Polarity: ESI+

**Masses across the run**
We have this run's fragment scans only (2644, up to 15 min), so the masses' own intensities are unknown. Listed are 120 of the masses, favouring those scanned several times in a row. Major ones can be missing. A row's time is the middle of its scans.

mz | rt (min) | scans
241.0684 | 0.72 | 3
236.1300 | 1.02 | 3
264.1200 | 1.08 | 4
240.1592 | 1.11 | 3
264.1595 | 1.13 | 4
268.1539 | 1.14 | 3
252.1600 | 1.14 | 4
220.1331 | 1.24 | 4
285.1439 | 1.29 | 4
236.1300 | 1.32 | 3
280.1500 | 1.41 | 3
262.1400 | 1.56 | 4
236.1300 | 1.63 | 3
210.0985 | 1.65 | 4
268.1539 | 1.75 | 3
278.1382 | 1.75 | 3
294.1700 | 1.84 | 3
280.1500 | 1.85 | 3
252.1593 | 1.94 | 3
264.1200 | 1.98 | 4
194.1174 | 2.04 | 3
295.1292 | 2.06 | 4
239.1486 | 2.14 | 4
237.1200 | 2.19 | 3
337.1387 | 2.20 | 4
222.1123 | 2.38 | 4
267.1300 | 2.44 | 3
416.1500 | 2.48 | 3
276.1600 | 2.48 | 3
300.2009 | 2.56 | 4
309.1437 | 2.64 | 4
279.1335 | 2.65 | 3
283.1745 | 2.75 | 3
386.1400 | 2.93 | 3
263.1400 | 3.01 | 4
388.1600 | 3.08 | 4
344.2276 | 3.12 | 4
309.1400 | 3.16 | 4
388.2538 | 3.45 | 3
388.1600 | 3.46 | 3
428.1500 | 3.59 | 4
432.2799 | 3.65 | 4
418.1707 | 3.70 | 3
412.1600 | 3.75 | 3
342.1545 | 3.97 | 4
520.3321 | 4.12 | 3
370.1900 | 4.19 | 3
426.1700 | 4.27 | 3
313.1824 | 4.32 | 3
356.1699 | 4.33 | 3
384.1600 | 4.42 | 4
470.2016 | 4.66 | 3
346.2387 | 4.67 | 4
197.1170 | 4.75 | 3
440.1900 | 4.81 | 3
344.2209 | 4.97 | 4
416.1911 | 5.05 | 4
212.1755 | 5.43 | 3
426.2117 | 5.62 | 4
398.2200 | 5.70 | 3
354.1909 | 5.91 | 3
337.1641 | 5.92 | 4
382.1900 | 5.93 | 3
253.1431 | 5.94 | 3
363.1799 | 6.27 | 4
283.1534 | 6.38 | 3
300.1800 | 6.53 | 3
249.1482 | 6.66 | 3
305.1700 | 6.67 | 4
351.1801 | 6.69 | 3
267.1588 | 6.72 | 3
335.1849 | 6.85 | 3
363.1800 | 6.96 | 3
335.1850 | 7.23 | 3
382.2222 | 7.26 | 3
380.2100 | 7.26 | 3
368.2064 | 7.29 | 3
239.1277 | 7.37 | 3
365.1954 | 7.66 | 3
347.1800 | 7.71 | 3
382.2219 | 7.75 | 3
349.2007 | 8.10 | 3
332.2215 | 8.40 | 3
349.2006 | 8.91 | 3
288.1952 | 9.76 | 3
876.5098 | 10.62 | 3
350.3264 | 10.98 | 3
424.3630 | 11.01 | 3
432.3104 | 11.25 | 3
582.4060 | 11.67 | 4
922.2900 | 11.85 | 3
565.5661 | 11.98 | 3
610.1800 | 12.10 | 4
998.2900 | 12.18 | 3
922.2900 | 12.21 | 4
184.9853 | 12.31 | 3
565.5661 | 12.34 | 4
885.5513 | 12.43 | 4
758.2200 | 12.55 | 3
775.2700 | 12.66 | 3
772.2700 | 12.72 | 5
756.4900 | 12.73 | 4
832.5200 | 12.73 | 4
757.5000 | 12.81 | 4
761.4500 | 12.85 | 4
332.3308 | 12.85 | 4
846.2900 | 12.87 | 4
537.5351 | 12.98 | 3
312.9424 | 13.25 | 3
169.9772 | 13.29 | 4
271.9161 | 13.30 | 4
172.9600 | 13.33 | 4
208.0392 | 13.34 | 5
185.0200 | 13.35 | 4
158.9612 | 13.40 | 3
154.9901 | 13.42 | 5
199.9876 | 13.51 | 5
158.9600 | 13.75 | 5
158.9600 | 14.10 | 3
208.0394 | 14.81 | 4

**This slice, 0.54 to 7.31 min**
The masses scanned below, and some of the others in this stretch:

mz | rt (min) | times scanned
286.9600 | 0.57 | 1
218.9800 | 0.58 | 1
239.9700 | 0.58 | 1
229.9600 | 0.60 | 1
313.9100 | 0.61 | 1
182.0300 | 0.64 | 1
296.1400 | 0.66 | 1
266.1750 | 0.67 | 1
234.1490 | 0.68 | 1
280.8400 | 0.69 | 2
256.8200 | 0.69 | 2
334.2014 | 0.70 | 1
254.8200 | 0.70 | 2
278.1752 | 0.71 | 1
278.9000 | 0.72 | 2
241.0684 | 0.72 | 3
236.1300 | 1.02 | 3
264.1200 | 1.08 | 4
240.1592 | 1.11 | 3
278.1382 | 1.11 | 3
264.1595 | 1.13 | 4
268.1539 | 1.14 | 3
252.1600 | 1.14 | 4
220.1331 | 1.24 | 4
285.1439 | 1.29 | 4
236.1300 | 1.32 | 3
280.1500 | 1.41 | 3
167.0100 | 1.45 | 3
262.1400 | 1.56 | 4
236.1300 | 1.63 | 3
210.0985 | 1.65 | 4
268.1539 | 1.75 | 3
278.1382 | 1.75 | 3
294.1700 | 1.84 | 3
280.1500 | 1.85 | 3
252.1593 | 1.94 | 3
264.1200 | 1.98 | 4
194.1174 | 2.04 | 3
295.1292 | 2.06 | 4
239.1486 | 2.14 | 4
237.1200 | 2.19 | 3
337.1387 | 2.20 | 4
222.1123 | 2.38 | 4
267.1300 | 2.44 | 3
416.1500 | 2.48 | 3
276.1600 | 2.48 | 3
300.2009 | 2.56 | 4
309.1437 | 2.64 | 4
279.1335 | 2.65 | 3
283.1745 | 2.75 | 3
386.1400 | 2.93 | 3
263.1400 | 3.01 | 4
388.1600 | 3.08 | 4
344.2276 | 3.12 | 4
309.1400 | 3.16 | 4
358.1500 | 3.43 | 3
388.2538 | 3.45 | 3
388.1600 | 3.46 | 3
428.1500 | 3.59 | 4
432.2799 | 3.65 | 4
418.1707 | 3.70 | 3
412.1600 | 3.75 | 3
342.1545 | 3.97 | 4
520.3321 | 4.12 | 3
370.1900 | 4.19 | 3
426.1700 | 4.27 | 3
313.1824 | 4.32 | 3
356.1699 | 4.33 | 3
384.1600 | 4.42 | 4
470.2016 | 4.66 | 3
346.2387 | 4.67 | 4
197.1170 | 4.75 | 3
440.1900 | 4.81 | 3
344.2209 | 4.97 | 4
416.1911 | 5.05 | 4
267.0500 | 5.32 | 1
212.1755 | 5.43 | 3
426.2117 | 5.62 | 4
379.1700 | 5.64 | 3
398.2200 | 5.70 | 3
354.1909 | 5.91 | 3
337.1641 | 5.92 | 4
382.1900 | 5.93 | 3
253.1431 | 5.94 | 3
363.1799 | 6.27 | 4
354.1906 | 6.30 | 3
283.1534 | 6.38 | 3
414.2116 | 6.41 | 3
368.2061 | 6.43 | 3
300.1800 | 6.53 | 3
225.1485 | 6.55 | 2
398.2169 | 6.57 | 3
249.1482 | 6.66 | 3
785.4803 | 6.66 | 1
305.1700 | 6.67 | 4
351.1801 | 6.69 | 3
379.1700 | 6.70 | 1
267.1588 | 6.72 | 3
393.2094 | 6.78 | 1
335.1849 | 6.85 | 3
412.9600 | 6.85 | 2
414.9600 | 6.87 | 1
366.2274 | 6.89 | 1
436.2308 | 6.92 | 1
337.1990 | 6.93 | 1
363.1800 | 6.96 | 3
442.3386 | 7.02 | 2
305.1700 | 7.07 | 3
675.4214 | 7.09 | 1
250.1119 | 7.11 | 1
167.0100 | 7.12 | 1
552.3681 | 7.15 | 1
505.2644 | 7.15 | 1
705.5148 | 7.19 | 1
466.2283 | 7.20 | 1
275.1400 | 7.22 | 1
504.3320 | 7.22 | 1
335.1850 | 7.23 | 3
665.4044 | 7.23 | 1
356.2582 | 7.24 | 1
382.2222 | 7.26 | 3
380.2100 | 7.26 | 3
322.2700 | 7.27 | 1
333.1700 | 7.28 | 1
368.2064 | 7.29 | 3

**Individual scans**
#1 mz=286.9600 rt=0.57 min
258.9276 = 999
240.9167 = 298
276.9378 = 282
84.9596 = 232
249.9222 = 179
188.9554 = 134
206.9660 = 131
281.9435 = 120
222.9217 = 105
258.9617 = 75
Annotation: Reads as inorganic or metal-containing ion. Estimated probability 0.80.

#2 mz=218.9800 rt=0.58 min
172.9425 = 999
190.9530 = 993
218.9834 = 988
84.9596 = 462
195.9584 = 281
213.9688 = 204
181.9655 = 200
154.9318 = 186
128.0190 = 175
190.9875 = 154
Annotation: Reads as inorganic or metal-containing ion. Estimated probability 0.80.

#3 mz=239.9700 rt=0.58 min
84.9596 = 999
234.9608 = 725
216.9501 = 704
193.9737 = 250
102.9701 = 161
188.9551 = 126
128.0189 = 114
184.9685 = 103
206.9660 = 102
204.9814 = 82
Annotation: Reads as inorganic or metal-containing ion. Estimated probability 0.80.

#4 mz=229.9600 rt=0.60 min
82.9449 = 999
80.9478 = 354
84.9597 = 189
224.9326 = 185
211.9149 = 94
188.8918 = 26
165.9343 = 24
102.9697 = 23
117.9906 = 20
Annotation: Reads as inorganic or metal-containing ion. Estimated probability 0.80.

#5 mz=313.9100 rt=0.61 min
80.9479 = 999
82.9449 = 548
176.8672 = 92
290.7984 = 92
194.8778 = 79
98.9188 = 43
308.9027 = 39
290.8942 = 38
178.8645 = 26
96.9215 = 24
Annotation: Reads as inorganic or metal-containing ion. Estimated probability 0.80.

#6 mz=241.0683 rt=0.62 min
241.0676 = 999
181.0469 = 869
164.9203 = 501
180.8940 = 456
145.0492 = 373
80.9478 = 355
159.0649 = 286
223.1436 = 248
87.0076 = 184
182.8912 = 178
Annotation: Mass differences fit C2H4O2 to 181.0469. Small ions: 159.0649 C7H11O4+, 145.0492 C6H9O4+, 87.0076 C3H3O3+.

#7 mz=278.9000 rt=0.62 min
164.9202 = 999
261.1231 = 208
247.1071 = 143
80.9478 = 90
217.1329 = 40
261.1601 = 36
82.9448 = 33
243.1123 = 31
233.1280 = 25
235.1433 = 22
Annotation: Reads as inorganic or metal-containing ion. This scan alone may not settle the call. Estimated probability 0.78.

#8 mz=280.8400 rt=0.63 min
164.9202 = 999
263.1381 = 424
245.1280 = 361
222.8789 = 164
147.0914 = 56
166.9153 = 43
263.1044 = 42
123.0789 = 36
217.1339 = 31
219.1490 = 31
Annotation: Reads as inorganic or metal-containing ion. Estimated probability 0.80.

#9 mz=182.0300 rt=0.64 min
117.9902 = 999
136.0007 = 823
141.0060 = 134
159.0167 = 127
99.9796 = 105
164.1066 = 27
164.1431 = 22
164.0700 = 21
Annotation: Formula candidates: C5H12NO2S2+ 0.32.

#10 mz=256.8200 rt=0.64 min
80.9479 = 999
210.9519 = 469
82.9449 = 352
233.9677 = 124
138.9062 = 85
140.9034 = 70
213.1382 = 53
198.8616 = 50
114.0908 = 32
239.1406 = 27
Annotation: Reads as inorganic or metal-containing ion. Estimated probability 0.80.

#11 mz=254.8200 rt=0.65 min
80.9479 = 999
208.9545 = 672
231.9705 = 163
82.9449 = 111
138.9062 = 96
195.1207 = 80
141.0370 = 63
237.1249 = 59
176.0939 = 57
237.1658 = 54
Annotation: Reads as inorganic or metal-containing ion. Estimated probability 0.80.

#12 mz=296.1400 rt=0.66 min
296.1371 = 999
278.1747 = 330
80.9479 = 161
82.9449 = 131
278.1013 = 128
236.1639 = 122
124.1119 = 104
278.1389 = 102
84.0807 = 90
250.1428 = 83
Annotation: Small ions: 124.1119 C8H14N+, 84.0807 C5H10N+. Often a marker: 84.0807 (lysine or pipecolate immonium); isomers are possible.

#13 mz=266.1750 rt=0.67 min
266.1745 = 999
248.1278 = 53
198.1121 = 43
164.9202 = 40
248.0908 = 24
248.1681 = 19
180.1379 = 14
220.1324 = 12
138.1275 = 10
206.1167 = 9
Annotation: Composition C15H24NO3+; not identified further. This scan alone may not settle the call.

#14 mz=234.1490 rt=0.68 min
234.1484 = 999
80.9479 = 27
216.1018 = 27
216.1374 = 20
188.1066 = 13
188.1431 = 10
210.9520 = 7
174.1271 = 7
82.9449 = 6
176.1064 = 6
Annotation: Composition C14H20NO2+; not identified further. This scan alone may not settle the call. Estimated probability 0.96.
Peaks: m/z 174.1271 C12H16N+ loss of C2H4O2; m/z 176.1064 C11H14NO+ loss of C3H6O; m/z 188.1066 C12H14NO+ loss of C2H6O; m/z 188.1431 C13H18N+ loss of CH2O2; m/z 216.1374 C14H18NO+ loss of H2O; m/z 234.1484 C14H20NO2+ precursor

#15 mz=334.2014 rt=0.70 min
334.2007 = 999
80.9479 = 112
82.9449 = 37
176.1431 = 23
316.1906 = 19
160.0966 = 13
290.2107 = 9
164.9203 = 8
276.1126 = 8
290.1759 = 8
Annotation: Best ion formula, uncertain: C19H28NO4+. This scan alone may not settle the call.

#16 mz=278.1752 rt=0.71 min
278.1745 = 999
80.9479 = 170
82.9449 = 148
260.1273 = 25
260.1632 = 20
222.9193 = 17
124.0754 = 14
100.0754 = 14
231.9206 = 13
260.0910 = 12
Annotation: Composition C16H24NO3+; not identified further. This scan alone may not settle the call.

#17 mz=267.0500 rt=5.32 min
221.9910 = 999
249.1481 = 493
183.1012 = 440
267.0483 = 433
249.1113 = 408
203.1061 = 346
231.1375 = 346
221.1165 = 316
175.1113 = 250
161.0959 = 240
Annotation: Likely formula C12H15BrN2 ([M+H]+, ion C12H16BrN2+). Some main peaks are unassigned, so the spectrum may be mixed.

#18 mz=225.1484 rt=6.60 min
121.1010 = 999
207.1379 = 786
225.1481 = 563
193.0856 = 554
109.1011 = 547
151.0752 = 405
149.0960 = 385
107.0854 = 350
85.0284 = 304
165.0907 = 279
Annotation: Likely formula C13H20O3 ([M+H]+, ion C13H21O3+). Estimated probability 0.90.
Peaks: m/z 85.0284 C4H5O2+; m/z 107.0854 C8H11+; m/z 109.1011 C8H13+; m/z 149.0960 C10H13O+ loss of C3H8O2; m/z 151.0752 C9H11O2+ loss of C4H10O; m/z 165.0907 C10H13O2+ loss of C3H8O; m/z 207.1379 C13H19O2+ loss of H2O; m/z 225.1481 C13H21O3+ precursor

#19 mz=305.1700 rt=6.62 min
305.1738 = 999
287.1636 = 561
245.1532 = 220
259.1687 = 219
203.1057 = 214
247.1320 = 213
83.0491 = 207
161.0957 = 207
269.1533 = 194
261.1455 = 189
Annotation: Likely calcium adduct ion: CaC13H31NO2S+. Estimated probability 0.53.

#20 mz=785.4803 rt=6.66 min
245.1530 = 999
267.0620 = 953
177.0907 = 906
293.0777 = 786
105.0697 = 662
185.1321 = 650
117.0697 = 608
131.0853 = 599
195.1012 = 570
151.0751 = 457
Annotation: Small ions: 131.0853 C10H11+, 117.0697 C9H9+, 105.0697 C8H9+.

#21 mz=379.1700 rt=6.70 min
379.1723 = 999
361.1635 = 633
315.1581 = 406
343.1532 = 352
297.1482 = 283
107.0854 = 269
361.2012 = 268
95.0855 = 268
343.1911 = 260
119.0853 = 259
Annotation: Small ions: 119.0853 C9H11+, 107.0854 C8H11+, 95.0855 C7H11+.

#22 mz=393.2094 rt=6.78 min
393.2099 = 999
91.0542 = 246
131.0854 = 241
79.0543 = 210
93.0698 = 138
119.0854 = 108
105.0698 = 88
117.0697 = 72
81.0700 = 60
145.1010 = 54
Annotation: Formula candidates: C22H33O4S+ 0.54; C16H34NaO9+ 0.36. If right, neutral C22H32O4S, [M+H]+. Assuming C22H33O4S+: assigned product ions: 131.0854 C10H11+, 119.0854 C9H11+, 117.0697 C9H9+, 105.0698 C8H9+, 93.0698 C7H9+, 91.0542 C7H7+, 81.0700 C6H9+, 79.0543 C6H7+.

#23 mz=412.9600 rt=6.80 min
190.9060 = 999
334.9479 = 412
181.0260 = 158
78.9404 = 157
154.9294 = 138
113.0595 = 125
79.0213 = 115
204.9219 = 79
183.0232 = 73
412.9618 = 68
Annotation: Reads as inorganic or metal-containing ion. Estimated probability 0.80.

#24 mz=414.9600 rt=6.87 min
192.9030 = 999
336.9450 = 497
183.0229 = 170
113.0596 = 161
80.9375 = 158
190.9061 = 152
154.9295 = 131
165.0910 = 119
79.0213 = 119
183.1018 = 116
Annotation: Reads as inorganic or metal-containing ion. This scan alone may not settle the call. Estimated probability 0.58.

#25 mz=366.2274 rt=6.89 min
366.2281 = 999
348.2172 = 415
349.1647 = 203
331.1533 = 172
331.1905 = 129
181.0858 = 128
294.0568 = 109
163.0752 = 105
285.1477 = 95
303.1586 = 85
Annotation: Best ion formula, uncertain: C20H32NO5+. This ion alone may not settle the call. Estimated probability 0.82.
Peaks: m/z 163.0752 C10H11O2+; m/z 181.0858 C10H13O3+; m/z 285.1477 C18H21O3+; m/z 303.1586 C18H23O4+; m/z 331.1905 C20H27O4+ loss of H2O + NH3; m/z 348.2172 C20H30NO4+ loss of H2O; m/z 366.2281 C20H32NO5+ precursor

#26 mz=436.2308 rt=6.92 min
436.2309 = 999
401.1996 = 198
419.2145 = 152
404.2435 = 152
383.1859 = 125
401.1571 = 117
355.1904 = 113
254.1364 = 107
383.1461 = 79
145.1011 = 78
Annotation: Likely formula C23H30O7 ([M+NH4]+, ion C23H34NO7+). This scan alone may not settle the call. Estimated probability 0.82.
Peaks: m/z 355.1904 C22H27O4+; m/z 383.1859 C23H27O5+ loss of 2 H2O + NH3; m/z 436.2309 C23H34NO7+ precursor

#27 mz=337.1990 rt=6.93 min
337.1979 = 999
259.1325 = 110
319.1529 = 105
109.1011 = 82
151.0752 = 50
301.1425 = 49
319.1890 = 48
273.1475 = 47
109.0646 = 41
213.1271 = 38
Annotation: Mass differences fit H2O to 319.1890. Small ions: 109.1011 C8H13+, 109.0646 C7H9O+.

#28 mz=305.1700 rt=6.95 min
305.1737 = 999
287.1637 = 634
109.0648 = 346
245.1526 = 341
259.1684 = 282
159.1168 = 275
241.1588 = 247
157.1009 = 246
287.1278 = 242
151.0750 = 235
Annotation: Likely calcium adduct ion: CaC13H31NO2S+. Estimated probability 0.53.

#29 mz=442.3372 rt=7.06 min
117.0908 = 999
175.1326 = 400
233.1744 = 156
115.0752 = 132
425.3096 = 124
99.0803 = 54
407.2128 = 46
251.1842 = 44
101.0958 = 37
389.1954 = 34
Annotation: Likely PPG (7), CC(O)COC(C)COC(C)COC(C)COC(C)COC(C)COC(C)CO (C21H44O8, [M+NH4]+). Estimated probability 0.74. Class: Organooxygen compounds.
Possible structures for C21H44O8 [M+NH4]+ (probability): 0.74 PPG (7), CC(O)COC(C)COC(C)COC(C)COC(C)COC(C)COC(C)CO; 0.04 CC(O)COCC(C)OCC(C)OCC(C)OCC(C)OCC(C)OCC(C)O; 0.22 something else
Peaks: m/z 99.0803 C6H11O+; m/z 115.0752 C6H11O2+; m/z 117.0908 C6H13O2+; m/z 175.1326 C9H19O3+; m/z 233.1744 C12H25O4+; m/z 251.1842 C12H27O5+; m/z 425.3096 C21H45O8+ loss of NH3

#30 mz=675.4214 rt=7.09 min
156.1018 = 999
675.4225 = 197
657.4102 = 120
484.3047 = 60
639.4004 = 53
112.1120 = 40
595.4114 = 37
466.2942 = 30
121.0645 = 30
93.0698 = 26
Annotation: Mass differences fit H2O to 657.4102. Formula candidates: C37H59N2O9+ 0.60. If right, neutral C37H58N2O9, [M+H]+. Assuming C37H59N2O9+: assigned product ions: 657.4102 C37H57N2O8+, 639.4004 C37H55N2O7+, 484.3047 C29H42NO5+, 156.1018 C8H14NO2+, 112.1120 C7H14N+.

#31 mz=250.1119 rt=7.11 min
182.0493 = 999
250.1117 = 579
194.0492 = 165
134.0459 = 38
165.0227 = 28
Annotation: Tentatively N-(3-methylbut-2-enyl)-2-methylsulfanyl-7H-purin-6-amine, CSc1nc(NCC=C(C)C)c2[nH]cnc2n1 (C11H15N5S, [M+H]+). Estimated probability 0.61.
Possible structures for C11H15N5S [M+H]+ (probability): 0.61 N-(3-methylbut-2-enyl)-2-methylsulfanyl-7H-purin-6-amine, CSc1nc(NCC=C(C)C)c2[nH]cnc2n1; 0.39 something else
Peaks: m/z 182.0493 C6H8N5S+ loss of C5H8; m/z 194.0492 C7H8N5S+ loss of C4H8; m/z 250.1117 C11H16N5S+ precursor

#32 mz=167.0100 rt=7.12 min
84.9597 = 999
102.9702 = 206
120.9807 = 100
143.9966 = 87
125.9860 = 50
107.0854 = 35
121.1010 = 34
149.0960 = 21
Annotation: Likely calcium adduct ion: CaC3H8N2O2Na+. Estimated probability 0.86.

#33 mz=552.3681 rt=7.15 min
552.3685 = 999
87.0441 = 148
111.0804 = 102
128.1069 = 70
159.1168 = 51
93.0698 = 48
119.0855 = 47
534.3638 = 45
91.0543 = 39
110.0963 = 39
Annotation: Formula candidates: C34H50NO5+ 0.78. Assuming C34H50NO5+: fragments: 159.1168 C12H15+, 128.1069 C7H14NO+, 119.0855 C9H11+, 111.0804 C7H11O+, 110.0963 C7H12N+, 93.0698 C7H9+, 91.0543 C7H7+, 87.0441 C4H7O2+.

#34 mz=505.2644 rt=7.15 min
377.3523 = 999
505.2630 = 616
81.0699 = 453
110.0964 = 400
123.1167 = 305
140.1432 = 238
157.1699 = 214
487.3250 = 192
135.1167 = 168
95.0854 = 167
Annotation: Small ions: 157.1699 C9H21N2+, 140.1432 C9H18N+, 135.1167 C10H15+, 123.1167 C9H15+, 110.0964 C7H12N+, 95.0854 C7H11+, 81.0699 C6H9+.

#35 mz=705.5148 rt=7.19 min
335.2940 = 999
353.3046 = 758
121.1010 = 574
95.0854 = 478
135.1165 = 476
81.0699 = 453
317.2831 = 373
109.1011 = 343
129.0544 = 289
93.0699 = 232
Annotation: Formula candidates: C38H73O11+ 0.76. If right, neutral C38H72O11, [M+H]+. Assuming C38H73O11+: assigned product ions: 353.3046 C22H41O3+, 335.2940 C22H39O2+, 317.2831 C22H37O+, 135.1165 C10H15+, 129.0544 C6H9O3+, 109.1011 C8H13+, 95.0854 C7H11+, 93.0699 C7H9+, 81.0699 C6H9+.

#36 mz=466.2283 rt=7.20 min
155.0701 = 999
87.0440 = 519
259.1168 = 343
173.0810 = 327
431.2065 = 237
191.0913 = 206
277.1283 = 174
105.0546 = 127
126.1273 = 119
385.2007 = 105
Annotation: Tentatively CC(O)CC(=O)OC(C)CC(=O)OC(C)CC(=O)OC(C)CC(=O)OC(C)CC(=O)O (C20H32O11, [M+NH4]+). Estimated probability 0.69.
Possible structures for C20H32O11 [M+NH4]+ (probability): 0.69 CC(O)CC(=O)OC(C)CC(=O)OC(C)CC(=O)OC(C)CC(=O)OC(C)CC(=O)O; 0.31 something else
Peaks: m/z 87.0440 C4H7O2+; m/z 105.0546 C4H9O3+; m/z 155.0701 C8H11O3+; m/z 173.0810 C8H13O4+; m/z 191.0913 C8H15O5+; m/z 259.1168 C12H19O6+; m/z 277.1283 C12H21O7+

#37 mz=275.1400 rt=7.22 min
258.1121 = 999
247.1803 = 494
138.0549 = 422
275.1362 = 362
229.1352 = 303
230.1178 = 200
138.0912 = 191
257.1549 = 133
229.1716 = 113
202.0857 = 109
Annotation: Likely formula C15H18N2O3 ([M+H]+, ion C15H19N2O3+). Estimated probability 0.82.
Peaks: m/z 138.0549 C7H8NO2+; m/z 138.0912 C8H12NO+; m/z 202.0857 C12H12NO2+ loss of C3H7NO; m/z 230.1178 C14H16NO2+ loss of CH3NO; m/z 258.1121 C15H16NO3+ loss of NH3; m/z 275.1362 C15H19N2O3+ precursor

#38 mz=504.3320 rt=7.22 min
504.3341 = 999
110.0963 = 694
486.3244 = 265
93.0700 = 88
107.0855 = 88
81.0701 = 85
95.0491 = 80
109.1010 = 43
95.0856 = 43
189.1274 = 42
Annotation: Small ions: 110.0963 C7H12N+, 109.1010 C8H13+, 107.0855 C8H11+, 95.0856 C7H11+, 95.0491 C6H7O+, 93.0700 C7H9+, 81.0701 C6H9+.

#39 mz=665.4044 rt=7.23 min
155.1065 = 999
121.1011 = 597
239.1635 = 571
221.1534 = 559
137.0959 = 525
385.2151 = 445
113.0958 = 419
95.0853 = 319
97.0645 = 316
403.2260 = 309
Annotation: Best ion formula, uncertain: C40H57O8+. Estimated probability 0.64.
Peaks: m/z 95.0853 C7H11+; m/z 97.0645 C6H9O+; m/z 113.0958 C7H13O+; m/z 137.0959 C9H13O+; m/z 155.1065 C9H15O2+; m/z 221.1534 C14H21O2+; m/z 239.1635 C14H23O3+; m/z 385.2151 C27H29O2+; m/z 403.2260 C27H31O3+

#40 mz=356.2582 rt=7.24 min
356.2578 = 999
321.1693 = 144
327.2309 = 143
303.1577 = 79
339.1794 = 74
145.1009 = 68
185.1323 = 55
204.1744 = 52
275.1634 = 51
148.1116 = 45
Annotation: Likely formula C23H33NO2 ([M+H]+, ion C23H34NO2+). Estimated probability 0.77.
Peaks: m/z 148.1116 C10H14N+; m/z 185.1323 C14H17+; m/z 204.1744 C14H22N+; m/z 327.2309 C22H31O2+ loss of CH3N; m/z 356.2578 C23H34NO2+ precursor

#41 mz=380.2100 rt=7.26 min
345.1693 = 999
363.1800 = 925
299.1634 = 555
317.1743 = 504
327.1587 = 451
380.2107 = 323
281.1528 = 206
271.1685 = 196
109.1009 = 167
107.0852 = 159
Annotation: Small ions: 109.1009 C8H13+, 107.0852 C8H11+.

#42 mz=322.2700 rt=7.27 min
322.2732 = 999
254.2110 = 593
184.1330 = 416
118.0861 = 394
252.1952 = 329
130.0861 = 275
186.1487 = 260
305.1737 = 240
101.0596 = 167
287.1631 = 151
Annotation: Small ions: 130.0861 C6H12NO2+, 118.0861 C5H12NO2+, 101.0596 C5H9O2+.

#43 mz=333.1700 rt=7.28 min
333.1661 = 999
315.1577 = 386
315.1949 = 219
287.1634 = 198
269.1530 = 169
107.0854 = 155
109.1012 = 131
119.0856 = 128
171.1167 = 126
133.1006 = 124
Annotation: Mass differences fit CH2O2 to 287.1634, CH2O2 + H2O to 269.1530, C6H10O5 to 171.1167. Small ions: 171.1167 C13H15+, 119.0856 C9H11+, 109.1012 C8H13+, 107.0854 C8H11+.

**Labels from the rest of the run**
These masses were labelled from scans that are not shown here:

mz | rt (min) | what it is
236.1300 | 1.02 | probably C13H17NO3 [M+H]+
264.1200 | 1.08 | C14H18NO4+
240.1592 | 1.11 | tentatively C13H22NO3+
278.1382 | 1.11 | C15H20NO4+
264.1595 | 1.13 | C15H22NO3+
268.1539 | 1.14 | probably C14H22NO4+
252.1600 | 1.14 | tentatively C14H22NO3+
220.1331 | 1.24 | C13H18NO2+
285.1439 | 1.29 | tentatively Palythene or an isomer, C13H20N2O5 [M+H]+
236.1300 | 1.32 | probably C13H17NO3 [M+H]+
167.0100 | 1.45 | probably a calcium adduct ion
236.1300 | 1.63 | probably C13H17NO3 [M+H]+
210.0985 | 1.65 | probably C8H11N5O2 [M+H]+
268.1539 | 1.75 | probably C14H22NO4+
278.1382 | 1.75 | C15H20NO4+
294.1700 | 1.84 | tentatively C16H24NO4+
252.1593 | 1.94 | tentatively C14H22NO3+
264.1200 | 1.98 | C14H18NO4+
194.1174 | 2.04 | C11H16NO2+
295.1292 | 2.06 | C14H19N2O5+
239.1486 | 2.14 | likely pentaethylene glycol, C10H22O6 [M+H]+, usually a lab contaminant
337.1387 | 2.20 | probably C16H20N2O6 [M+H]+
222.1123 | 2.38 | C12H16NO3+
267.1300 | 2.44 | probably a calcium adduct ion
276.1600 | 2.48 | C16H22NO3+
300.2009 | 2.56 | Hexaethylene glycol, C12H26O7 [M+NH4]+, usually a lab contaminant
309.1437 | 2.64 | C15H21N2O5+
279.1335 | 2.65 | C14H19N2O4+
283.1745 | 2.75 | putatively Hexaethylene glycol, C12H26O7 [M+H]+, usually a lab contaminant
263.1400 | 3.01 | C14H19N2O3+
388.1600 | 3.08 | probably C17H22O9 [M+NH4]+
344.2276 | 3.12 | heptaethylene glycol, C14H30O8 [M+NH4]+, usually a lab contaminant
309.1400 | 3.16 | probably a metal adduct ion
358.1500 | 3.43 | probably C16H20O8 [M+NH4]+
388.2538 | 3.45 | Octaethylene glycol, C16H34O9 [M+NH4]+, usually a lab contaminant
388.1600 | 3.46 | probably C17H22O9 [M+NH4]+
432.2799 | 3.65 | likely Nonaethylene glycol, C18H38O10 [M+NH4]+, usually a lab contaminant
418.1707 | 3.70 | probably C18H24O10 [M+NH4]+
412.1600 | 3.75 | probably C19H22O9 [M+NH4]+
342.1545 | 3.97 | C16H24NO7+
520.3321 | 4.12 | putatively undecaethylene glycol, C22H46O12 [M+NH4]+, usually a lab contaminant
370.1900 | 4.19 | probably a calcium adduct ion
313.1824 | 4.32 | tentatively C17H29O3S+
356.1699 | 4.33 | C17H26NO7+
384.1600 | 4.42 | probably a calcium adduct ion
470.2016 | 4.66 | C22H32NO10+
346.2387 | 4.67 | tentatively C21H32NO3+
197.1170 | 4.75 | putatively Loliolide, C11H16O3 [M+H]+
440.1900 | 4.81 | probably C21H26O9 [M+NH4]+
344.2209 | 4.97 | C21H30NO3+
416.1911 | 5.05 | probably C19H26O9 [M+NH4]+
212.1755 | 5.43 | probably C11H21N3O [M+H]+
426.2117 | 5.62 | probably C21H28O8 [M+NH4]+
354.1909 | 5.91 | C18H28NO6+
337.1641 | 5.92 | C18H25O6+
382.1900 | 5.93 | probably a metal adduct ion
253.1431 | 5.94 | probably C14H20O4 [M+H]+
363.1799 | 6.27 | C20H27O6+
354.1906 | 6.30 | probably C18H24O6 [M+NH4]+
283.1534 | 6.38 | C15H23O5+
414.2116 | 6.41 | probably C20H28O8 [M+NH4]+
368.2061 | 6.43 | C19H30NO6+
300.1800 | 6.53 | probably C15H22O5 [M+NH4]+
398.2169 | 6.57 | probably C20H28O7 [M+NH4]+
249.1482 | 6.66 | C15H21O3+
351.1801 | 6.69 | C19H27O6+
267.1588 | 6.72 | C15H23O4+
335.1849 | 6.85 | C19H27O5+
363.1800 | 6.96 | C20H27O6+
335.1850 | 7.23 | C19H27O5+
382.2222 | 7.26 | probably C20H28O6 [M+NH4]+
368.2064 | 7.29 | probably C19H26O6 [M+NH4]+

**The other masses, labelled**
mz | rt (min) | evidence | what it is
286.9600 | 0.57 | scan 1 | probably an inorganic or metal-containing ion
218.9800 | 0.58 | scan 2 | probably an inorganic or metal-containing ion
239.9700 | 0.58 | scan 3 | probably an inorganic or metal-containing ion
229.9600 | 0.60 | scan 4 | probably an inorganic or metal-containing ion
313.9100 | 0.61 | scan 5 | probably an inorganic or metal-containing ion
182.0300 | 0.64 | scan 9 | unknown
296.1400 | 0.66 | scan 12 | unknown
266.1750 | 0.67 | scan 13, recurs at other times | probably C15H24NO3+ (perhaps background, or a peak's tail)
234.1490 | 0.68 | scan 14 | probably C14H20NO2+
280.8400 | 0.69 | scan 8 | probably an inorganic or metal-containing ion
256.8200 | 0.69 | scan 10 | probably an inorganic or metal-containing ion
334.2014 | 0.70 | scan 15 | tentatively C19H28NO4+
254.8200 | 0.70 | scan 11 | probably an inorganic or metal-containing ion
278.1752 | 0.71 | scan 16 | probably C16H24NO3+
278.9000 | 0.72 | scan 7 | probably an inorganic or metal-containing ion
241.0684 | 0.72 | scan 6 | unknown
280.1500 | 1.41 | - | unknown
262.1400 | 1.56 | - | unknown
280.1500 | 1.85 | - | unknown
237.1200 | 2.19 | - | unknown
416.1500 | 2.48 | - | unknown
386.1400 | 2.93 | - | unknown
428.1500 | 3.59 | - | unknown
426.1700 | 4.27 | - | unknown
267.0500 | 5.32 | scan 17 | probably C12H15BrN2 [M+H]+ (the spectrum may be mixed)
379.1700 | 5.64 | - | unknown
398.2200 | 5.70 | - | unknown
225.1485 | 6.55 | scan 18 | probably C13H20O3 [M+H]+
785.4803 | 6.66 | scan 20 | unknown
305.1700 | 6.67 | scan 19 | probably a calcium adduct ion
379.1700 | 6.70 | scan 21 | unknown
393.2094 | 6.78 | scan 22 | unknown
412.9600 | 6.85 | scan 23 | probably an inorganic or metal-containing ion
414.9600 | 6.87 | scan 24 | probably an inorganic or metal-containing ion
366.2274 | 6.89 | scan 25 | tentatively C20H32NO5+
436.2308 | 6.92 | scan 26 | probably C23H30O7 [M+NH4]+
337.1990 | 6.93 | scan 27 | unknown
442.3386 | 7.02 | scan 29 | likely PPG (7), C21H44O8 [M+NH4]+, usually a lab contaminant
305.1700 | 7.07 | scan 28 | probably a calcium adduct ion
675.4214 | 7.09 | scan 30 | unknown
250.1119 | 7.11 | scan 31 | tentatively N-(3-methylbut-2-enyl)-2-methylsulfanyl-7H-purin-6-amine, C11H15N5S [M+H]+
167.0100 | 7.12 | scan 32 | probably a calcium adduct ion
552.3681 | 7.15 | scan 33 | unknown
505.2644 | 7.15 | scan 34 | unknown
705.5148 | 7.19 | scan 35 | unknown
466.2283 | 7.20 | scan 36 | tentatively CC(O)CC(=O)OC(C)CC(=O)OC(C)CC(=O)OC(C)CC(=O)OC(C)CC(=O)O, C20H32O11 [M+NH4]+
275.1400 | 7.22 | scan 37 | probably C15H18N2O3 [M+H]+
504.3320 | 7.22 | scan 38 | unknown
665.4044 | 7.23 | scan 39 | tentatively C40H57O8+
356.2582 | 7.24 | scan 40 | probably C23H33NO2 [M+H]+
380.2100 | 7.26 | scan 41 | unknown
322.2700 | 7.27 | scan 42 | unknown
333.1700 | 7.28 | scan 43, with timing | probably [M+H-H2O]+ of the molecule that gives 368.2064 (C19H26O6)

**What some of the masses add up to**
- At 7.29 min, 2 masses probably come from one molecule, C19H26O6: 368.2064 [M+NH4]+ and 333.1700 [M+H-H2O]+.